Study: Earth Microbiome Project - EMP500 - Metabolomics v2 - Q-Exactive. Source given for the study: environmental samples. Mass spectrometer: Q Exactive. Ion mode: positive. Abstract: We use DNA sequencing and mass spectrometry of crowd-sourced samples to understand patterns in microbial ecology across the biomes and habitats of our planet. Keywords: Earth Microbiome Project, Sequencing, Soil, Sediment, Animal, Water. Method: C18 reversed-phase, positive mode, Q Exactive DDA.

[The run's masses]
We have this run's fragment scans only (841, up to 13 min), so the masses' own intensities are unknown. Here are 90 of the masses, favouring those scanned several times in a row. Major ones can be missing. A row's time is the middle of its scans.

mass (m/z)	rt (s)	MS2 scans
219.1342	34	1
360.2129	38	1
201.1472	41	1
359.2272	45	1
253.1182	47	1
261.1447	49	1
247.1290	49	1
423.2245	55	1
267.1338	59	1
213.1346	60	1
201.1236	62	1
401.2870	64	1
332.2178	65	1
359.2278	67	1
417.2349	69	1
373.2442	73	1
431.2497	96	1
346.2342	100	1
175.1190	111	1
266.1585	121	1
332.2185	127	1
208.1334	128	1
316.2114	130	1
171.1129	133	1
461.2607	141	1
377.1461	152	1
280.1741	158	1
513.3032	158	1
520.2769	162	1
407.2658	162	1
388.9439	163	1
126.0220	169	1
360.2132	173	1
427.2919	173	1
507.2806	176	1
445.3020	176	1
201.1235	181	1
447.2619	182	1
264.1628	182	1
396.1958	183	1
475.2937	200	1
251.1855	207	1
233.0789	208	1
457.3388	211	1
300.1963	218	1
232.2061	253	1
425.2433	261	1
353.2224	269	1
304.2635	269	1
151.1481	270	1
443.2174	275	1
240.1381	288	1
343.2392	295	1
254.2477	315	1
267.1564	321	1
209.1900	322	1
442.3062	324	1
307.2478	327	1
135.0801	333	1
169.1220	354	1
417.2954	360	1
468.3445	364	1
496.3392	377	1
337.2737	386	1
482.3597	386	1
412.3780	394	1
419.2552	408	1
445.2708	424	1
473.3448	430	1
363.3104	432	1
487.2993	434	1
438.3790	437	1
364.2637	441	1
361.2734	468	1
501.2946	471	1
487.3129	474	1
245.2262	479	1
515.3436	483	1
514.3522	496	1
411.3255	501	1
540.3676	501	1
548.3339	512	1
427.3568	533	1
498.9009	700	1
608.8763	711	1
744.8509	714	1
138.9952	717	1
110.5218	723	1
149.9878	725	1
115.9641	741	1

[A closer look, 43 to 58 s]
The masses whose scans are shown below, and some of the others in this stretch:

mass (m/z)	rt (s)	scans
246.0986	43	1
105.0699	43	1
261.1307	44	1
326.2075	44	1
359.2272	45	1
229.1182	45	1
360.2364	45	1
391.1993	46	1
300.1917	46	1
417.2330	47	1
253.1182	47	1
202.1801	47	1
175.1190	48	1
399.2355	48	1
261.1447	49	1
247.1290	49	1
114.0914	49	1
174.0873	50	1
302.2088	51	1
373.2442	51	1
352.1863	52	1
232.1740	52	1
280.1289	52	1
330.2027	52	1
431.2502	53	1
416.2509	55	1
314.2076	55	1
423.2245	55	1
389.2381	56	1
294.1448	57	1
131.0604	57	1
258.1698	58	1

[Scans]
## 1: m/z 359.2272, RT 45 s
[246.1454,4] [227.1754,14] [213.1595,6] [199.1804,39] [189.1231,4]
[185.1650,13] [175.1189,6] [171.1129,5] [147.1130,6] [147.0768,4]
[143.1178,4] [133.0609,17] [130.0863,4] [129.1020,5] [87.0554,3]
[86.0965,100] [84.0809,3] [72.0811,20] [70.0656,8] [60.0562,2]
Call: C16H31N4O5+; most likely C16H30N4O5 as [M+H]+. No structure assigned. Estimated probability 0.97. Class: Polypeptides.

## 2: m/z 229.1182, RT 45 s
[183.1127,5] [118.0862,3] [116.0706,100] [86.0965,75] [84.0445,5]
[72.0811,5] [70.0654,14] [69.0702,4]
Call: C10H17N2O4+; most likely C10H16N2O4 as [M+H]+. No structure assigned. Estimated probability 0.90. Class: Carboxylic acids and derivatives.
Chance of each structure for C10H16N2O4 [M+H]+:
Pyroglutamylvaline, CC(C)C(NC(=O)C1CCC(=O)N1)C(=O)O: 0.24
Hydroxyprolyl-Proline, O=C(O)C1CCCN1C(=O)C1CC(O)CN1: 0.03
CC(C)C(N)C(=O)N1C(=O)CCC1C(=O)O: 0.03
not listed: 0.70

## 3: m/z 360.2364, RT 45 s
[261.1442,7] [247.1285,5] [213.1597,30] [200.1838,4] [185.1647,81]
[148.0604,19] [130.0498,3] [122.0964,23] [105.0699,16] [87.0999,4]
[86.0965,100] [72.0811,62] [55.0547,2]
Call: Best ion formula, uncertain: C18H34NO6+. A better scan would help confirm this. Estimated probability 0.72.

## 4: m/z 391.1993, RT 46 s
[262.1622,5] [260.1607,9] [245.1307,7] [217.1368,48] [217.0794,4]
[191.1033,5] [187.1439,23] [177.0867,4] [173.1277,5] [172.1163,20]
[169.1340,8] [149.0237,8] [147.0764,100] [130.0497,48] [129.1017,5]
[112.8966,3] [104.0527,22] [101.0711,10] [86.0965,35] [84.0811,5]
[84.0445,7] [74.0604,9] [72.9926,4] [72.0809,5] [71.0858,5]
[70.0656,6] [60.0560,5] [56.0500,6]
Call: Low-mass fragments fit 147.0764 C5H11N2O3+, 130.0497 C5H8NO3+, 101.0711 C4H9N2O+, 86.0965 C5H12N+, 74.0604 C3H8NO+. Often a marker: 86.0965 (leucine or isoleucine immonium); isomers are possible. No formula scored well. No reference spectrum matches.

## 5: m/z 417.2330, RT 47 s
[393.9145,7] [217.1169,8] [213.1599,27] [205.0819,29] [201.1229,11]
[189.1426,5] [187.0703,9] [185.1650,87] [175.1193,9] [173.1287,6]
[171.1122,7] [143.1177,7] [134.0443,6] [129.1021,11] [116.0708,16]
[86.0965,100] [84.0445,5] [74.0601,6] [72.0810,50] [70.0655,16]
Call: Assigned product ions: 205.0819 C7H13N2O5+, 185.1650 C10H21N2O+, 86.0965 C5H12N+, 72.0810 C4H10N+. C18H33N4O7+; most likely C18H32N4O7 as [M+H]+. No structure assigned. Estimated probability 0.98. Class: Polypeptides.

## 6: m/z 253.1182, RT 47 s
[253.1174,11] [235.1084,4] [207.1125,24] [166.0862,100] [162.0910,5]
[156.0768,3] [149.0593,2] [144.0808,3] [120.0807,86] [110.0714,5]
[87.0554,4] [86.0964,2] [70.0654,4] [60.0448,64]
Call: Losses: C3H5NO2 (a serine residue) to 166.0862. Characteristic ions: 120.0807 phenylalanine immonium. [M+H]+, C12H16N2O4, C(c1ccccc1)C(NC(=O)C(N)CO)C(=O)O, Ser-phe [level 2]. (Organic acids and derivatives > Carboxylic acids and derivatives)

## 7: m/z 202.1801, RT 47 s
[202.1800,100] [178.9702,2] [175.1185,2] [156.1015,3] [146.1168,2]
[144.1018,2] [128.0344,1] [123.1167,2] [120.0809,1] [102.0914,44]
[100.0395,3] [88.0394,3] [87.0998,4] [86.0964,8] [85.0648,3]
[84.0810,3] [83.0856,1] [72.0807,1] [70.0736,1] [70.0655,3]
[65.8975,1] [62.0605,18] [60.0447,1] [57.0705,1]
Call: Fragment formulas: 102.0914 C5H12NO+, 85.0648 C5H9O+, 62.0605 C2H8NO+. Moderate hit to 4-Hydroxy-1-(2-hydroxyethyl)-2,2,6,6-tetramethylpiperidine, CC1(C)CC(O)CC(C)(C)N1CCO; C11H23NO2 as [M+H]+. The formula is firmer than the structure.

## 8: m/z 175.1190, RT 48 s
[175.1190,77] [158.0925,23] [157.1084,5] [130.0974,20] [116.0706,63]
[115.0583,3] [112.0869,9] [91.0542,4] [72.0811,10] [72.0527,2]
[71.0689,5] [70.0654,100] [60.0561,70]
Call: Fragment formulas: 158.0925 C6H12N3O2+, 116.0706 C5H10NO2+, 70.0654 C4H8N+. [M+H]+, C6H14N4O2, NC(N)=NCCCC(N)C(=O)O, Arginine [level 2]. Class: Carboxylic acids and derivatives.

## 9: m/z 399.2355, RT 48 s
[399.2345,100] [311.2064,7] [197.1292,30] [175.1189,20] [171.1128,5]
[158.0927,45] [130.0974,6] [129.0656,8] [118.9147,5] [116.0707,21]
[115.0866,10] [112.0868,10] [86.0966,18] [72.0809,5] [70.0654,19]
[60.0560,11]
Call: C17H31N6O5+; most likely C17H30N6O5 as [M+H]+. No structure assigned. Estimated probability 0.97. Class: Polypeptides.
Chance of each structure for C17H30N6O5 [M+H]+:
CC(C)CC(NC(=O)C1CCC(=O)N1)C(=O)NC(CCCN=C(N)N)C(=O)O: 0.45
Pyroglutamylisoleucylarginine, CCC(C)C(NC(=O)C1CCC(=O)N1)C(=O)NC(CCCN=C(N)N)C(=O)O: 0.12
not listed: 0.43

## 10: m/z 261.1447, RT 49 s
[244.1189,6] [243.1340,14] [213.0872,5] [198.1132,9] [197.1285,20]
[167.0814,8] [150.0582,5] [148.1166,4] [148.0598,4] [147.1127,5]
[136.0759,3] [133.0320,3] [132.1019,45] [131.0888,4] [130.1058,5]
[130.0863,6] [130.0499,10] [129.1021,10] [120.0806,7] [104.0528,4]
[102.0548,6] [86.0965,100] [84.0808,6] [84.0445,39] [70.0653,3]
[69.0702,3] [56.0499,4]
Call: The precursor loses H2O (water) to 243.1340, C5H7NO3 (pyroglutamic acid) to 132.1019. Characteristic ions: 86.0965 leucine/isoleucine immonium. [M+H]+ of C11H20N2O5. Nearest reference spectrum gamma-Glutamylleucine, CC(C)CC(NC(=O)CCC(N)C(=O)O)C(=O)O; the fit is partial, so an isomer is as likely. (Organic acids and derivatives > Carboxylic acids and derivatives)

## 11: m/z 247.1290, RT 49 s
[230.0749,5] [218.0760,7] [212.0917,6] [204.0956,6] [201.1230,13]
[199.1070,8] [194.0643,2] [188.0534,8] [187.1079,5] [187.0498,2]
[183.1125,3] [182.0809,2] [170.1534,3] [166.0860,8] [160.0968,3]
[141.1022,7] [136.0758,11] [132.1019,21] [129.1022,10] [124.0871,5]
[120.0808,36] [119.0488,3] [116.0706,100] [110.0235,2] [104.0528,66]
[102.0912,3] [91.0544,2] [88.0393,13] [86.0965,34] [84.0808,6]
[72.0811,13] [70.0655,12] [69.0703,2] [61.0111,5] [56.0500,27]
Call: Neutral losses: CH2O2 to 201.1230. Fragment formulas: 120.0808 C8H10N+, 116.0706 C5H10NO2+. Tentatively Asp-Ile, CCC(C)C(NC(=O)C(N)CC(=O)O)C(=O)O or a related isomer (C10H18N2O5, [M+H]+). Estimated probability 0.60. Class: Carboxylic acids and derivatives.

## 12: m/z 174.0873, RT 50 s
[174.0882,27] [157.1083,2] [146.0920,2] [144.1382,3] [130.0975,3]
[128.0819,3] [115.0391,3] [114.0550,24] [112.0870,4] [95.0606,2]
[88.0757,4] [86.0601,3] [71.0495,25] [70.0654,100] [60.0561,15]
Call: Fragment formulas: 114.0550 C5H8NO2+, 112.0870 C5H10N3+, 88.0757 C4H10NO+, 71.0495 C4H7O+, 70.0654 C4H8N+. Tentatively 2-oxoarginine, N=C(N)NCCCC(=O)C(=O)O or a related isomer (C6H11N3O3, [M+H]+). Estimated probability 0.51. Class: Carboxylic acids and derivatives.
Chance of each structure for C6H11N3O3 [M+H]+:
2-oxoarginine, N=C(N)NCCCC(=O)C(=O)O: 0.39
not listed: 0.61

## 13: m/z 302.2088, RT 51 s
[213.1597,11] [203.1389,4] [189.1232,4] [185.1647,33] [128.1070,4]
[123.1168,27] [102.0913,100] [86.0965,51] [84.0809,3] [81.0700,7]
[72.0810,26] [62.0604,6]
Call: C14H28N3O4+; most likely C14H27N3O4 as [M+H]+. No structure assigned. Estimated probability 0.99. Class: Polypeptides.

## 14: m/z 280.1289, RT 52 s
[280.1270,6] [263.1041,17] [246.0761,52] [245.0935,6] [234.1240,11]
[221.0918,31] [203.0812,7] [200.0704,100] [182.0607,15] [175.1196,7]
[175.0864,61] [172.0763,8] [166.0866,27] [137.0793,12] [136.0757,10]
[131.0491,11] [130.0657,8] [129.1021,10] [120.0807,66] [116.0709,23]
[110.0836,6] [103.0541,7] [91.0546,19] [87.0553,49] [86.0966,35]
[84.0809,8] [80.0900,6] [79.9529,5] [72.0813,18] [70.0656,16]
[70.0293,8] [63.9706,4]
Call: Peaks explained: 200.0704 C12H10NO2+, 175.0864 C10H11N2O+, 120.0807 C8H10N+. [M+H]+ of C13H17N3O4. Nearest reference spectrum asparaginyl-phenylalanine, NC(=O)CC(N)C(=O)NC(Cc1ccccc1)C(=O)O; the fit is partial, so an isomer is as likely. Compound class: Organic acids and derivatives / Carboxylic acids and derivatives.

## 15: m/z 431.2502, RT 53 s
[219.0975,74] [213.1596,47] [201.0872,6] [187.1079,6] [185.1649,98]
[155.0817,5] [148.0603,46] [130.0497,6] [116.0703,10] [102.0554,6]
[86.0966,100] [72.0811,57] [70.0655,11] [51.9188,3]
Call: Fragment formulas: 185.1649 C10H21N2O+, 86.0966 C5H12N+. Tentatively CCC(C)C(N)C(=O)NC(C(=O)NC(C)C(=O)NC(CCC(=O)O)C(=O)O)C(C)C or a related isomer (C19H34N4O7, [M+H]+). Estimated probability 0.51.

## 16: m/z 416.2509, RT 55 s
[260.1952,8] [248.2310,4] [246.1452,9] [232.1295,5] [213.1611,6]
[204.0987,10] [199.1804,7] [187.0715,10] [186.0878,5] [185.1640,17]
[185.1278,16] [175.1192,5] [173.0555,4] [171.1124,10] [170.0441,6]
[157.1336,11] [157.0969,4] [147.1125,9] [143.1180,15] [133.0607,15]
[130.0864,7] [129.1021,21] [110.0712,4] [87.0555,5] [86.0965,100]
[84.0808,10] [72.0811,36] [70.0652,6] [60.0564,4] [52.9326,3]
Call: Assigned ions: 185.1640 C10H21N2O+, 185.1278 C9H17N2O2+, 133.0607 C4H9N2O3+, 129.1021 C6H13N2O+, 86.0965 C5H12N+, 72.0811 C4H10N+. C18H34N5O6+; most likely C18H33N5O6 as [M+H]+. No structure assigned. Estimated probability 0.95. Class: Polypeptides.

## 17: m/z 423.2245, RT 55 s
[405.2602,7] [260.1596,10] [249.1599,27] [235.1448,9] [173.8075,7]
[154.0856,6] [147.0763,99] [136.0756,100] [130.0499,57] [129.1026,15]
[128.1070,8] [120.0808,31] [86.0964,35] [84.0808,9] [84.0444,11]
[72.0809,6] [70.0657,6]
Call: Assigned ions: 147.0763 C5H11N2O3+, 136.0756 C8H10NO+, 130.0499 C5H8NO3+, 86.0964 C5H12N+. Tentatively Tyr-Leu-Gln, CC(C)CC(NC(=O)C(N)Cc1ccc(O)cc1)C(=O)NC(CCC(N)=O)C(=O)O or a related isomer (C20H30N4O6, [M+H]+). Estimated probability 0.52. Class: Polypeptides.
Chance of each structure for C20H30N4O6 [M+H]+:
Tyr-Leu-Gln, CC(C)CC(NC(=O)C(N)Cc1ccc(O)cc1)C(=O)NC(CCC(N)=O)C(=O)O: 0.18
not listed: 0.82

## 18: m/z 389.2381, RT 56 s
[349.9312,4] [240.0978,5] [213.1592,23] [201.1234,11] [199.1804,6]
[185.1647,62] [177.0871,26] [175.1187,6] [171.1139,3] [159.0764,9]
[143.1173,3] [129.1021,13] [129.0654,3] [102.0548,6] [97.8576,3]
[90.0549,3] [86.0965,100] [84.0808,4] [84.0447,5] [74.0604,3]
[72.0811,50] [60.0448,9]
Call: Assigned ions: 185.1647 C10H21N2O+, 86.0965 C5H12N+. C17H33N4O6+; most likely C17H32N4O6 as [M+H]+. No structure assigned. Estimated probability 0.97. Class: Polypeptides.

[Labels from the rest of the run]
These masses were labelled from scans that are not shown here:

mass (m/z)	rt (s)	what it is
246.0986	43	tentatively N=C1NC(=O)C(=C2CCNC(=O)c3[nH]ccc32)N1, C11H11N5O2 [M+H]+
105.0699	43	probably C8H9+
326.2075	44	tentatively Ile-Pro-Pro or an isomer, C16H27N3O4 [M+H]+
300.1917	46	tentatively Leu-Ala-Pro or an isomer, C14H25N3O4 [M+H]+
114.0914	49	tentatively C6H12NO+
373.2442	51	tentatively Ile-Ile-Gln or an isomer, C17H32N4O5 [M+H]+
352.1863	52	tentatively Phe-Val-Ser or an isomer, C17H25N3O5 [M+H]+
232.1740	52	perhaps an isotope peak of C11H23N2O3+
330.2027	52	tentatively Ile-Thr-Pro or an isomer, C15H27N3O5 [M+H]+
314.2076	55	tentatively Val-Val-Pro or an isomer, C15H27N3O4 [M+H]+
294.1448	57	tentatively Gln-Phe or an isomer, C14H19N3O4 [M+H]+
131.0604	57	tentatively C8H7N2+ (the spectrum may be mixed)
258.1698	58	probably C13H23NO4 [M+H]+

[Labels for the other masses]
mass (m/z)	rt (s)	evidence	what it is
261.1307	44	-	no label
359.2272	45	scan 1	probably C16H30N4O5 [M+H]+
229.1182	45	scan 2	probably C10H16N2O4 [M+H]+
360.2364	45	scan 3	tentatively C18H34NO6+
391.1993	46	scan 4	no label
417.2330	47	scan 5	probably C18H32N4O7 [M+H]+
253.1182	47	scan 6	putatively Ser-phe, C12H16N2O4 [M+H]+
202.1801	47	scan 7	tentatively 4-Hydroxy-1-(2-hydroxyethyl)-2,2,6,6-tetramethylpiperidine or an isomer, C11H23NO2 [M+H]+, usually a lab contaminant
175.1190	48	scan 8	putatively Arginine, C6H14N4O2 [M+H]+
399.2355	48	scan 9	probably C17H30N6O5 [M+H]+
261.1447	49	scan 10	tentatively gamma-Glutamylleucine or an isomer, C11H20N2O5 [M+H]+
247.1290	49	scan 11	tentatively Asp-Ile or an isomer, C10H18N2O5 [M+H]+
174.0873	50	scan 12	tentatively 2-oxoarginine or an isomer, C6H11N3O3 [M+H]+
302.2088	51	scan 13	probably C14H27N3O4 [M+H]+
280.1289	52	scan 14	tentatively asparaginyl-phenylalanine or an isomer, C13H17N3O4 [M+H]+
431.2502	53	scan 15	tentatively CCC(C)C(N)C(=O)NC(C(=O)NC(C)C(=O)NC(CCC(=O)O)C(=O)O)C(C)C or an isomer, C19H34N4O7 [M+H]+
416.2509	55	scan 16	probably C18H33N5O6 [M+H]+
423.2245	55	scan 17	tentatively Tyr-Leu-Gln or an isomer, C20H30N4O6 [M+H]+
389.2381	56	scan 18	probably C17H32N4O6 [M+H]+